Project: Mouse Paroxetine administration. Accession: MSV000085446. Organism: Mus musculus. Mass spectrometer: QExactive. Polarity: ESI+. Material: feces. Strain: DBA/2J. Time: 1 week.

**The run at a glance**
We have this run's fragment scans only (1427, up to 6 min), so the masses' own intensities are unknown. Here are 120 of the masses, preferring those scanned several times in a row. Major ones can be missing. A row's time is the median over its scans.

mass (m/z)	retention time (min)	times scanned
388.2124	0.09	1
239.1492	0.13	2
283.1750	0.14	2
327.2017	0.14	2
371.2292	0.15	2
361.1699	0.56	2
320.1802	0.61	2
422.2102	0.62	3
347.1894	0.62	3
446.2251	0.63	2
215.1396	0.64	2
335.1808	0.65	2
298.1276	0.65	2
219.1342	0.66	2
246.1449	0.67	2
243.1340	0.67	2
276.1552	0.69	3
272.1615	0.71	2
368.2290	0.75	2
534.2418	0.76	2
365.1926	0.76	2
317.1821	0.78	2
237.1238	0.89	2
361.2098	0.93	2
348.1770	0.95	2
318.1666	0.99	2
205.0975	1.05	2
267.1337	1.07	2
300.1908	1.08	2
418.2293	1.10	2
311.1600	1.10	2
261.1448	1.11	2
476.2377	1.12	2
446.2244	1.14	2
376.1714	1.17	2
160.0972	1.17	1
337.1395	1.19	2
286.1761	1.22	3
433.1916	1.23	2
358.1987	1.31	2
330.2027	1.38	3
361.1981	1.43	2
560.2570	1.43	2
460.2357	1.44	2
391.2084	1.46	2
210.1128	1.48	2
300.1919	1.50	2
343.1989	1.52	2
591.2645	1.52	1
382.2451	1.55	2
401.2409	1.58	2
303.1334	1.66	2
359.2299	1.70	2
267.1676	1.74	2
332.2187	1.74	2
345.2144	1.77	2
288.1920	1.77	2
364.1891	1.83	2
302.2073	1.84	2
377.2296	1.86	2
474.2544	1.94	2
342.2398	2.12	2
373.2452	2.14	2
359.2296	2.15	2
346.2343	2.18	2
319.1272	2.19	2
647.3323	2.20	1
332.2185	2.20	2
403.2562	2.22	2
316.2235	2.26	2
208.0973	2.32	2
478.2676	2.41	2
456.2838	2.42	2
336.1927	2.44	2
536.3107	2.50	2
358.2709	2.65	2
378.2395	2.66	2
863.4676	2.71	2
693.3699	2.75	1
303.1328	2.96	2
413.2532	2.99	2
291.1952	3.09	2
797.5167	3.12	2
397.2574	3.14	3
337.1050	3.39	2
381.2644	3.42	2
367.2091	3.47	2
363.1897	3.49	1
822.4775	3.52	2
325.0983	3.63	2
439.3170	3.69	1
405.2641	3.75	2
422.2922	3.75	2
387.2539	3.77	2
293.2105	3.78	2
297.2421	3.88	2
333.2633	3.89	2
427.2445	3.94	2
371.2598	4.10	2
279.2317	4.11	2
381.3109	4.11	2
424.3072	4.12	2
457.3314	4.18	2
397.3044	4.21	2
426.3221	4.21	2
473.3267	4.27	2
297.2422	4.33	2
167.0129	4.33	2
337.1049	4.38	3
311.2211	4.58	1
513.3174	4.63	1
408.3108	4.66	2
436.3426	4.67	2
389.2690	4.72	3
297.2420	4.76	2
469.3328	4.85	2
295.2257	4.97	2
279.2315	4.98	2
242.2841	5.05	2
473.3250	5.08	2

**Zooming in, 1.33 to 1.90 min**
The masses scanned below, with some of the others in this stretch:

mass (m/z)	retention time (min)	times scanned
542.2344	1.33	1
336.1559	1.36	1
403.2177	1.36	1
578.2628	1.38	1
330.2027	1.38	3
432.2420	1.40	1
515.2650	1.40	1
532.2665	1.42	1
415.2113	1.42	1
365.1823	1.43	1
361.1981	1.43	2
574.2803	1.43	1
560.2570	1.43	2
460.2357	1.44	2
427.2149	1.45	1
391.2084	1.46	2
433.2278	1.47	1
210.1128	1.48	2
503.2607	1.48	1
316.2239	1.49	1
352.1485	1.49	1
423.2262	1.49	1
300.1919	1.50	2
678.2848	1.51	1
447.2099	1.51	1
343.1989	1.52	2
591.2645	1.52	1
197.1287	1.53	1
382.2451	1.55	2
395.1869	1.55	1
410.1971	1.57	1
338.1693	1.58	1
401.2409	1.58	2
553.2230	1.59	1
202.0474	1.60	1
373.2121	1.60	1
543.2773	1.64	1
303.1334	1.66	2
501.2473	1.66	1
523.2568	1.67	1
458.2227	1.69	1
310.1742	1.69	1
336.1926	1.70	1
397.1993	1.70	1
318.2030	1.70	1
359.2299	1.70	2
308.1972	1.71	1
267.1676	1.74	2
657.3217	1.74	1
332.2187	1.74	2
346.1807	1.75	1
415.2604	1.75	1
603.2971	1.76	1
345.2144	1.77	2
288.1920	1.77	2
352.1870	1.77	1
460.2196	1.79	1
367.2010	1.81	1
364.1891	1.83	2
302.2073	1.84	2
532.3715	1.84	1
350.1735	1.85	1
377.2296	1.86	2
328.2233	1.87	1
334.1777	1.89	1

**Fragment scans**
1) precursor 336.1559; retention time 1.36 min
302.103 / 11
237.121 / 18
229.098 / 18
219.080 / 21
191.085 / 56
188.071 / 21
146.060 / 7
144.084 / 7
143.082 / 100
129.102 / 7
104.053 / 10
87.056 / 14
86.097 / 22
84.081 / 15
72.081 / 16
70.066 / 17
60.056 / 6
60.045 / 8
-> Tentative composition C16H22N3O5+. This ion alone may not settle the call. (p = 0.53).
Fragment ions: 60.045 C2H6NO+; 70.066 C4H8N+; 72.081 C4H10N+; 84.081 C5H10N+; 86.097 C5H12N+; 87.056 C3H7N2O+; 129.102 C6H13N2O+; 143.082 C6H11N2O2+; 146.060 C9H8NO+; 188.071 C11H10NO2+; 191.085 C15H11+; 219.080 C14H9N3+•; 229.098 C13H13N2O2+

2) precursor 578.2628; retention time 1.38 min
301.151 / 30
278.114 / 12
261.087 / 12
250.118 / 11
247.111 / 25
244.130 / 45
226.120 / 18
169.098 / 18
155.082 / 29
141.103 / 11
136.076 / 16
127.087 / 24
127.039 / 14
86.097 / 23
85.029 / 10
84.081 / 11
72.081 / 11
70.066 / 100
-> Fragments with one fitting formula: 141.103 C7H13N2O+, 86.097 C5H12N+, 85.029 C4H5O2+, 84.081 C5H10N+, 72.081 C4H10N+, 70.066 C4H8N+. Often a marker: 86.097 (leucine or isoleucine immonium), 70.066 (proline immonium); isomers are possible.

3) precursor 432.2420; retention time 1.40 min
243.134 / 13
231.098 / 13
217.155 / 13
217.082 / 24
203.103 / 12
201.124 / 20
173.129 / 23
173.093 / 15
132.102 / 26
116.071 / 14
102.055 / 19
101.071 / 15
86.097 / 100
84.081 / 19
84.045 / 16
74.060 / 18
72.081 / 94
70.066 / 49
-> Fragments with one fitting formula: 116.071 C5H10NO2+, 102.055 C4H8NO2+, 101.071 C4H9N2O+, 86.097 C5H12N+, 84.081 C5H10N+, 84.045 C4H6NO+, 74.060 C3H8NO+, 72.081 C4H10N+, 70.066 C4H8N+. Often a marker: 86.097 (leucine or isoleucine immonium), 84.081 (lysine or pipecolate immonium), 84.045 (glutamate or glutamine fragment); isomers are possible.

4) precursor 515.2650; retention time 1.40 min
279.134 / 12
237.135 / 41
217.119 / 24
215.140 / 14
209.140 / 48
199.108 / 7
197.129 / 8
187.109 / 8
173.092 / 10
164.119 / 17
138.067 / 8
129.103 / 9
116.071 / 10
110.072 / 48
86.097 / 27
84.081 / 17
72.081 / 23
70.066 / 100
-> Fragments with one fitting formula: 116.071 C5H10NO2+, 86.097 C5H12N+, 84.081 C5H10N+, 72.081 C4H10N+, 70.066 C4H8N+. Often a marker: 86.097 (leucine or isoleucine immonium), 84.081 (lysine or pipecolate immonium), 70.066 (proline immonium); isomers are possible.

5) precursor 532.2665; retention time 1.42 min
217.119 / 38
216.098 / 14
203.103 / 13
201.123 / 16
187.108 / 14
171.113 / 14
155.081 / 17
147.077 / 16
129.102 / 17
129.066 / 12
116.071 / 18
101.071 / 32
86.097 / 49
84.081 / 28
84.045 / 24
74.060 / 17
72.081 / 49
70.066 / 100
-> Fragments with one fitting formula: 147.077 C5H11N2O3+, 129.066 C5H9N2O2+, 116.071 C5H10NO2+, 101.071 C4H9N2O+, 86.097 C5H12N+, 84.081 C5H10N+, 84.045 C4H6NO+, 74.060 C3H8NO+, 72.081 C4H10N+, 70.066 C4H8N+. Often a marker: 86.097 (leucine or isoleucine immonium), 84.081 (lysine or pipecolate immonium), 84.045 (glutamate or glutamine fragment); isomers are possible.

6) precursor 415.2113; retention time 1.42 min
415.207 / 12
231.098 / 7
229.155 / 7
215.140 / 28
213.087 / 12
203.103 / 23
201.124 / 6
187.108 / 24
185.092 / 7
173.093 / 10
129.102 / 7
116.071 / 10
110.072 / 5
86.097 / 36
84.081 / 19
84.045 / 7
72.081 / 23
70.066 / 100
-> Fragments with one fitting formula: 116.071 C5H10NO2+, 86.097 C5H12N+, 84.081 C5H10N+, 84.045 C4H6NO+, 72.081 C4H10N+, 70.066 C4H8N+. Often a marker: 86.097 (leucine or isoleucine immonium), 84.081 (lysine or pipecolate immonium), 70.066 (proline immonium); isomers are possible.

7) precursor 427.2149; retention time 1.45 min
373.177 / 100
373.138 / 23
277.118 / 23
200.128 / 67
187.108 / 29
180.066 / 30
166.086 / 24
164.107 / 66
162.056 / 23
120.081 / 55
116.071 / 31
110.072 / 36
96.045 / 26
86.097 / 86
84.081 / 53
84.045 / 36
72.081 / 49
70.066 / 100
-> Fragments with one fitting formula: 116.071 C5H10NO2+, 86.097 C5H12N+, 84.081 C5H10N+, 84.045 C4H6NO+, 72.081 C4H10N+, 70.066 C4H8N+. Often a marker: 86.097 (leucine or isoleucine immonium), 84.081 (lysine or pipecolate immonium), 84.045 (glutamate or glutamine fragment); isomers are possible.

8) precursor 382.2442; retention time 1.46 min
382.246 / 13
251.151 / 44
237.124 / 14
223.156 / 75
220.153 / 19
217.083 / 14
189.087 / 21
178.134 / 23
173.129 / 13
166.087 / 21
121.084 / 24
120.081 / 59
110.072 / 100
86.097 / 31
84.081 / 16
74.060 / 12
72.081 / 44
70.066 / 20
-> Tentatively CCC(C)C(NC(=O)C(N)CC(C)C)C(=O)NC(Cc1cnc[nH]1)C(=O)O or a related isomer (C18H31N5O4, [M+H]+). (p = 0.51).
Fragment ions: 70.066 C4H8N+; 72.081 C4H10N+; 74.060 C3H8NO+; 84.081 C5H10N+; 86.097 C5H12N+; 110.072 C5H8N3+; 166.087 C9H12NO2+; 173.129 C8H17N2O2+; 178.134 C10H16N3+; 189.087 C7H13N2O4+; 223.156 C11H19N4O+; 237.124 C12H17N2O3+; 251.151 C12H19N4O2+; 382.246 C18H32N5O4+ precursor

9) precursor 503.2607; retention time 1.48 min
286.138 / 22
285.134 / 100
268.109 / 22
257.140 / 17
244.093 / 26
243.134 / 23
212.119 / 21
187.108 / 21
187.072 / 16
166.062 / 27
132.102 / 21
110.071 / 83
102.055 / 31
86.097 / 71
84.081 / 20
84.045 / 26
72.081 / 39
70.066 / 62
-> Likely formula C24H34N6O6 ([M+H]+, ion C24H35N6O6+). (p = 0.80).
Fragment ions: 70.066 C4H8N+; 72.081 C4H10N+; 84.045 C4H6NO+; 84.081 C5H10N+; 86.097 C5H12N+; 102.055 C4H8NO2+; 110.071 C5H8N3+; 132.102 C6H14NO2+; 166.062 C7H8N3O2+; 187.072 C7H11N2O4+; 187.108 C8H15N2O3+; 212.119 C13H14N3+; 243.134 C11H19N2O4+; 244.093 C9H14N3O5+; 257.140 C14H17N4O+; 268.109 C15H14N3O2+

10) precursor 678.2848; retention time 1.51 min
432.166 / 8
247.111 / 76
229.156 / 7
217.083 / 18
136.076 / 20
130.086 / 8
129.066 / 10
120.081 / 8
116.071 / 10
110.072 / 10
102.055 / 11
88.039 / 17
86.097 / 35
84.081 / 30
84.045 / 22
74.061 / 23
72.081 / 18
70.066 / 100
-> Fragments with one fitting formula: 116.071 C5H10NO2+, 102.055 C4H8NO2+, 88.039 C3H6NO2+, 86.097 C5H12N+, 84.081 C5H10N+, 84.045 C4H6NO+, 74.061 C3H8NO+, 72.081 C4H10N+, 70.066 C4H8N+. Often a marker: 86.097 (leucine or isoleucine immonium), 84.081 (lysine or pipecolate immonium), 84.045 (glutamate or glutamine fragment); isomers are possible.

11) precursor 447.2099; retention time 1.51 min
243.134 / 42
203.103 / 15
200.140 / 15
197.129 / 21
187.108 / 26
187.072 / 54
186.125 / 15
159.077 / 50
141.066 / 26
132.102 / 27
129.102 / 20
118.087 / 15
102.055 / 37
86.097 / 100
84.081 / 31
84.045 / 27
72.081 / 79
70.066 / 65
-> Tentative composition C18H31N4O9+. (p = 0.58).
Fragment ions: 70.066 C4H8N+; 72.081 C4H10N+; 84.045 C4H6NO+; 84.081 C5H10N+; 86.097 C5H12N+; 102.055 C4H8NO2+; 118.087 C5H12NO2+; 129.102 C6H13N2O+; 132.102 C6H14NO2+; 141.066 C6H9N2O2+; 159.077 C6H11N2O3+; 186.125 C8H16N3O2+; 187.072 C7H11N2O4+; 187.108 C8H15N2O3+; 197.129 C10H17N2O2+; 200.140 C9H18N3O2+; 203.103 C8H15N2O4+; 243.134 C11H19N2O4+

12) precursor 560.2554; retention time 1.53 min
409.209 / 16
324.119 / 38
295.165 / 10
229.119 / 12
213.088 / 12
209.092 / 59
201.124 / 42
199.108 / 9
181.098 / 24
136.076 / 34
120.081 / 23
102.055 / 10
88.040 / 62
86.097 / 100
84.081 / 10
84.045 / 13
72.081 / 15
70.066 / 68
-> Likely formula C23H37N5O11 ([M+H]+, ion C23H38N5O11+). (p = 0.79).
Fragment ions: 70.066 C4H8N+; 72.081 C4H10N+; 84.045 C4H6NO+; 84.081 C5H10N+; 86.097 C5H12N+; 88.040 C3H6NO2+; 102.055 C4H8NO2+; 136.076 C8H10NO+; 181.098 C9H13N2O2+; 199.108 C9H15N2O3+; 201.124 C9H17N2O3+; 209.092 C10H13N2O3+; 213.088 C9H13N2O4+; 229.119 C10H17N2O4+; 295.165 C15H23N2O4+; 324.119 C14H18N3O6+

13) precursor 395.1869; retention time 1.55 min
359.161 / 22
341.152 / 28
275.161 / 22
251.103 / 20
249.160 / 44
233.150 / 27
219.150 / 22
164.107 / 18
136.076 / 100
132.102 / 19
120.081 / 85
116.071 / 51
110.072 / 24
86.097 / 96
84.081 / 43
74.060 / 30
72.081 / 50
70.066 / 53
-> Fragments with one fitting formula: 164.107 C10H14NO+, 116.071 C5H10NO2+, 86.097 C5H12N+, 84.081 C5H10N+, 74.060 C3H8NO+, 72.081 C4H10N+, 70.066 C4H8N+. Often a marker: 86.097 (leucine or isoleucine immonium), 84.081 (lysine or pipecolate immonium), 70.066 (proline immonium); isomers are possible.

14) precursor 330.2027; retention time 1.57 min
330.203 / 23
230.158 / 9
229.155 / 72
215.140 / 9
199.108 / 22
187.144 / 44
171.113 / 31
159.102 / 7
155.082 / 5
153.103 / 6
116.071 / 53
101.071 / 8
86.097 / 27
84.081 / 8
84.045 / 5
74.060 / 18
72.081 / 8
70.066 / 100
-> Likely formula C15H27N3O5 ([M+H]+, ion C15H28N3O5+). (p = 0.98). Likely class: Carboxylic acids and derivatives.
Possible structures for C15H27N3O5 [M+H]+ (probability): 0.18 Thr-Ile-Pro, CCC(C)C(NC(=O)C(N)C(C)O)C(=O)N1CCCC1C(=O)O; 0.04 Thr-Pro-Ile, CCC(C)C(NC(=O)C1CCCN1C(=O)C(N)C(C)O)C(=O)O; 0.78 other
Fragment ions: 70.066 C4H8N+; 72.081 C4H10N+; 74.060 C3H8NO+; 84.045 C4H6NO+; 84.081 C5H10N+; 86.097 C5H12N+; 101.071 C4H9N2O+; 116.071 C5H10NO2+; 153.103 C8H13N2O+; 155.082 C7H11N2O2+; 159.102 C8H15O3+; 171.113 C8H15N2O2+; 187.144 C9H19N2O2+; 199.108 C9H15N2O3+; 215.140 C10H19N2O3+; 229.155 C11H21N2O3+; 330.203 C15H28N3O5+ precursor

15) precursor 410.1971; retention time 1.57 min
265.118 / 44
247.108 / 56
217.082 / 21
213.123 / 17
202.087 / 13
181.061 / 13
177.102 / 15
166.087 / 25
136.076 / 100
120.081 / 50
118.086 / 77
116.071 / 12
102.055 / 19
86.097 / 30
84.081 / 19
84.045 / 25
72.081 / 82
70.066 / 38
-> Fragments with one fitting formula: 118.086 C5H12NO2+, 116.071 C5H10NO2+, 102.055 C4H8NO2+, 86.097 C5H12N+, 84.081 C5H10N+, 84.045 C4H6NO+, 72.081 C4H10N+, 70.066 C4H8N+. Often a marker: 86.097 (leucine or isoleucine immonium), 84.081 (lysine or pipecolate immonium), 84.045 (glutamate or glutamine fragment); isomers are possible.

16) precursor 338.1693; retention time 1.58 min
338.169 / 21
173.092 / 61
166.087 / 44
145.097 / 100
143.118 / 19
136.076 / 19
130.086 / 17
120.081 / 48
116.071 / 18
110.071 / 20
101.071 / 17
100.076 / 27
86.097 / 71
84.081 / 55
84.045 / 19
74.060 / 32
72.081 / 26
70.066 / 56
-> Tentatively Thr-Ala-Phe, CC(NC(=O)C(N)C(C)O)C(=O)NC(Cc1ccccc1)C(=O)O or a related isomer (C16H23N3O5, [M+H]+). (p = 0.52).
Possible structures for C16H23N3O5 [M+H]+ (probability): 0.27 Thr-Ala-Phe, CC(NC(=O)C(N)C(C)O)C(=O)NC(Cc1ccccc1)C(=O)O; 0.05 Ala-Thr-Phe, CC(N)C(=O)NC(C(=O)NC(Cc1ccccc1)C(=O)O)C(C)O; 0.68 other
Fragment ions: 70.066 C4H8N+; 72.081 C4H10N+; 74.060 C3H8NO+; 84.045 C4H6NO+; 84.081 C5H10N+; 86.097 C5H12N+; 100.076 C5H10NO+; 101.071 C4H9N2O+; 110.071 C5H8N3+; 116.071 C5H10NO2+; 130.086 C6H12NO2+; 136.076 C8H10NO+; 143.118 C7H15N2O+; 145.097 C6H13N2O2+; 166.087 C9H12NO2+; 173.092 C7H13N2O3+; 338.169 C16H24N3O5+ precursor

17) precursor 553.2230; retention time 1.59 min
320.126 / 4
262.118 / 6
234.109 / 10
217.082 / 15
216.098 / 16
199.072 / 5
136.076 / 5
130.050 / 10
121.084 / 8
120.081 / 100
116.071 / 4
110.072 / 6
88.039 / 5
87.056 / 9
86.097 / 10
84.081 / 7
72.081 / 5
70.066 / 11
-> Fragments with one fitting formula: 130.050 C5H8NO3+, 88.039 C3H6NO2+, 87.056 C3H7N2O+, 86.097 C5H12N+, 84.081 C5H10N+, 72.081 C4H10N+, 70.066 C4H8N+.

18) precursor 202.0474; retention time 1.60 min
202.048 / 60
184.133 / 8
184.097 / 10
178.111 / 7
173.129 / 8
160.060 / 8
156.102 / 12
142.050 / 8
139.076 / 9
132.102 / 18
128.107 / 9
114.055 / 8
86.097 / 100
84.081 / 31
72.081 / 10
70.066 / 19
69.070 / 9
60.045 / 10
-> Fragments with one fitting formula: 114.055 C5H8NO2+, 60.045 C2H6NO+.

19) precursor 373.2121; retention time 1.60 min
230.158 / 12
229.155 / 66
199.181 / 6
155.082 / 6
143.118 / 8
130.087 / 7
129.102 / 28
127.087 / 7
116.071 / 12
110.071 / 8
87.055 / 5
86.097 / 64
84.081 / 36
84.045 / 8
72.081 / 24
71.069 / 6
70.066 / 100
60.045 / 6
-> Formula candidates: C21H29N2O4+, score 0.52. If C21H29N2O4+: assigned product ions: 229.155 C11H21N2O3+, 199.181 C11H23N2O+, 155.082 C7H11N2O2+, 143.118 C7H15N2O+, 130.087 C6H12NO2+, 129.102 C6H13N2O+, 127.087 C6H11N2O+, 116.071 C5H10NO2+, 87.055 C3H7N2O+, 86.097 C5H12N+, 84.081 C5H10N+, 84.045 C4H6NO+, 72.081 C4H10N+, 70.066 C4H8N+, 60.045 C2H6NO+.

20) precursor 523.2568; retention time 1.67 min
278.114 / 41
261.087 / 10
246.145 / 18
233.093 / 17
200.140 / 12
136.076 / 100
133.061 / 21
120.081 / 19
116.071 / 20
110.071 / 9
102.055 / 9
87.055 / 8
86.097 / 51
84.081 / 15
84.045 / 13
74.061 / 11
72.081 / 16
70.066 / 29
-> Fragments with one fitting formula: 116.071 C5H10NO2+, 102.055 C4H8NO2+, 87.055 C3H7N2O+, 86.097 C5H12N+, 84.081 C5H10N+, 84.045 C4H6NO+, 74.061 C3H8NO+, 72.081 C4H10N+, 70.066 C4H8N+. Often a marker: 86.097 (leucine or isoleucine immonium), 84.081 (lysine or pipecolate immonium), 70.066 (proline immonium); isomers are possible.

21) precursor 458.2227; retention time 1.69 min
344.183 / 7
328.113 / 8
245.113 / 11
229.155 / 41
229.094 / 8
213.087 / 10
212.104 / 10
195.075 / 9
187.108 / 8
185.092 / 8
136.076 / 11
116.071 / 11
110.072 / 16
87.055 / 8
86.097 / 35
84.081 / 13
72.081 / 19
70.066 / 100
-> Fragments with one fitting formula: 116.071 C5H10NO2+, 87.055 C3H7N2O+, 86.097 C5H12N+, 84.081 C5H10N+, 72.081 C4H10N+, 70.066 C4H8N+. Often a marker: 70.066 (proline immonium); isomers are possible.

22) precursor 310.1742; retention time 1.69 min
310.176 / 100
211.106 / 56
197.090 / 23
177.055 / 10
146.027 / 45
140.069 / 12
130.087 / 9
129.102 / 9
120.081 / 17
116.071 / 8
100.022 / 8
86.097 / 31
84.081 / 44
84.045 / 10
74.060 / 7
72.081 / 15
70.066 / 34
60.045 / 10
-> Likely formula C13H25N3O4 ([M+Na]+, ion C13H25N3NaO4+). (p = 0.74).
Fragment ions: 60.045 C2H6NO+; 70.066 C4H8N+; 72.081 C4H10N+; 74.060 C3H8NO+; 84.045 C4H6NO+; 84.081 C5H10N+; 86.097 C5H12N+; 116.071 C5H10NO2+; 129.102 C6H13N2O+; 130.087 C6H12NO2+; 140.069 C5H11NNaO2+; 197.090 C7H14N2NaO3+; 211.106 C8H16N2NaO3+; 310.176 C13H25N3NaO4+ precursor

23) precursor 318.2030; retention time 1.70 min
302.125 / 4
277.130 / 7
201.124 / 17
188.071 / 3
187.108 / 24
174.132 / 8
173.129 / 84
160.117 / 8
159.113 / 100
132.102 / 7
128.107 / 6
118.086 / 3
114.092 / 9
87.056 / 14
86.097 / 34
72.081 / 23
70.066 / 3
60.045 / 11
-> Likely formula C14H27N3O5 ([M+H]+, ion C14H28N3O5+). (p = 0.99). Likely class: Carboxylic acids and derivatives.
Possible structures for C14H27N3O5 [M+H]+ (probability): 0.20 Ser-Val-Ile, CCC(C)C(NC(=O)C(NC(=O)C(N)CO)C(C)C)C(=O)O; 0.15 Ser-Val-Leu, CC(C)CC(NC(=O)C(NC(=O)C(N)CO)C(C)C)C(=O)O; 0.07 Ser-Leu-Val, CC(C)CC(NC(=O)C(N)CO)C(=O)NC(C(=O)O)C(C)C; 0.58 other
Fragment ions: 60.045 C2H6NO+; 72.081 C4H10N+; 86.097 C5H12N+; 87.056 C3H7N2O+; 114.092 C6H12NO+; 128.107 C7H14NO+; 132.102 C6H14NO2+; 159.113 C7H15N2O2+; 173.129 C8H17N2O2+; 187.108 C8H15N2O3+; 201.124 C9H17N2O3+

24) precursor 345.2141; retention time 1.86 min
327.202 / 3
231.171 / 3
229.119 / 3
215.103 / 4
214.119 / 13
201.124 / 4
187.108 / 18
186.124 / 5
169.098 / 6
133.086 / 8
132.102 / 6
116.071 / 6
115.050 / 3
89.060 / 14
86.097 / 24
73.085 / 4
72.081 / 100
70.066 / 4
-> Likely formula C15H28N4O5 ([M+H]+, ion C15H29N4O5+). (p = 0.94).
Possible structures for C15H28N4O5 [M+H]+ (probability): 0.19 Val-Asn-Ile, CCC(C)C(NC(=O)C(CC(N)=O)NC(=O)C(N)C(C)C)C(=O)O; 0.05 Val-Asn-Leu, CC(C)CC(NC(=O)C(CC(N)=O)NC(=O)C(N)C(C)C)C(=O)O; 0.76 other
Fragment ions: 70.066 C4H8N+; 72.081 C4H10N+; 86.097 C5H12N+; 89.060 C4H9O2+; 116.071 C5H10NO2+; 132.102 C6H14NO2+; 133.086 C6H13O3+; 169.098 C8H13N2O2+; 186.124 C8H16N3O2+; 187.108 C8H15N2O3+; 214.119 C9H16N3O3+

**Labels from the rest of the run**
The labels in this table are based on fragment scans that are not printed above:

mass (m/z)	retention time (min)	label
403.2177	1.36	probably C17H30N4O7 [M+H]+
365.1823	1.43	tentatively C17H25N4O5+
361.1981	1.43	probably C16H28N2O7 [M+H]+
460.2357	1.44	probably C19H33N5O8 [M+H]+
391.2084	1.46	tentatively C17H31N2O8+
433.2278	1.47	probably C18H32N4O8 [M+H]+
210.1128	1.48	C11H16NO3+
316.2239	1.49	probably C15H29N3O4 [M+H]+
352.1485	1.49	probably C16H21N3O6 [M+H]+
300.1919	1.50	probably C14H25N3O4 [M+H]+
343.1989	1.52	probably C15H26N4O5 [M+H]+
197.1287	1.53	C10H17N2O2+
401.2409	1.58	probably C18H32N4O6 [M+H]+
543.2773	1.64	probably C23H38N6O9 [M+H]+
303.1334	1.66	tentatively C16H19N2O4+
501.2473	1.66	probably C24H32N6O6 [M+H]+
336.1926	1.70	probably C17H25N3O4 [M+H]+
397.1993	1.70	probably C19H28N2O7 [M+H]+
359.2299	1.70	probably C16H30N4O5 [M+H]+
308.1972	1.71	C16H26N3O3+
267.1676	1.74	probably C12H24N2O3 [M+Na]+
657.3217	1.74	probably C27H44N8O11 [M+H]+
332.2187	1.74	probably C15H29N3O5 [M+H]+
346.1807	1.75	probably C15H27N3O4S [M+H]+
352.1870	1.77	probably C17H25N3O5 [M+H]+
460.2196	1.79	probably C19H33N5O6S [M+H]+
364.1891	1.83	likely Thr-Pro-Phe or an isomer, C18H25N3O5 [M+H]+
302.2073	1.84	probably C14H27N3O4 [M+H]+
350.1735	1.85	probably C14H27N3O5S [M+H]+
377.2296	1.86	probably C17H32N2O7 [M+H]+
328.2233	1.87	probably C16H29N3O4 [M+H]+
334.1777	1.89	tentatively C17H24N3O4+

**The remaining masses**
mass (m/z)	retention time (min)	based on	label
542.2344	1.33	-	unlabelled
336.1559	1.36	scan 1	tentatively C16H22N3O5+
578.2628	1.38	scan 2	unlabelled
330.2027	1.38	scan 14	probably C15H27N3O5 [M+H]+
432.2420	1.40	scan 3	unlabelled
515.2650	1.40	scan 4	unlabelled
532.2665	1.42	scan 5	unlabelled
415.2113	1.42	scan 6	unlabelled
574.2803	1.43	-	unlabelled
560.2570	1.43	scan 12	probably C23H37N5O11 [M+H]+
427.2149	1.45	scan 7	unlabelled
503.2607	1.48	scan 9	probably C24H34N6O6 [M+H]+
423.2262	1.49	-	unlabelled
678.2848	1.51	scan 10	unlabelled
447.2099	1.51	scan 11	tentatively C18H31N4O9+
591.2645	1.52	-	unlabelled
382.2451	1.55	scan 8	tentatively CCC(C)C(NC(=O)C(N)CC(C)C)C(=O)NC(Cc1cnc[nH]1)C(=O)O or an isomer, C18H31N5O4 [M+H]+
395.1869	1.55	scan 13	unlabelled
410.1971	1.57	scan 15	unlabelled
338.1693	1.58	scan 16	tentatively Thr-Ala-Phe or an isomer, C16H23N3O5 [M+H]+
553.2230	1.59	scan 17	unlabelled
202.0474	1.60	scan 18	unlabelled
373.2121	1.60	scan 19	unlabelled
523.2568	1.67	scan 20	unlabelled
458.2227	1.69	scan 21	unlabelled
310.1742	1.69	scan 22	probably C13H25N3O4 [M+Na]+
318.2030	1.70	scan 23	probably C14H27N3O5 [M+H]+
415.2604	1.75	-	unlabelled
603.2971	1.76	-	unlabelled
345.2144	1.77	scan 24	probably C15H28N4O5 [M+H]+
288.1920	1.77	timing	probably [M+H]+ of the molecule that gives 310.1742 (C13H25N3O4)
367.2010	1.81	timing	probably [M+NH4]+ of the molecule that gives 350.1735 (C14H27N3O5S)
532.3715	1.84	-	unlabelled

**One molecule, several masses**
- At 1.69 min, 2 masses probably come from one molecule, C13H25N3O4: 310.1742 [M+Na]+ and 288.1920 [M+H]+.
- At 1.85 min, 2 masses probably come from one molecule, C14H27N3O5S: 350.1735 [M+H]+ and 367.2010 [M+NH4]+.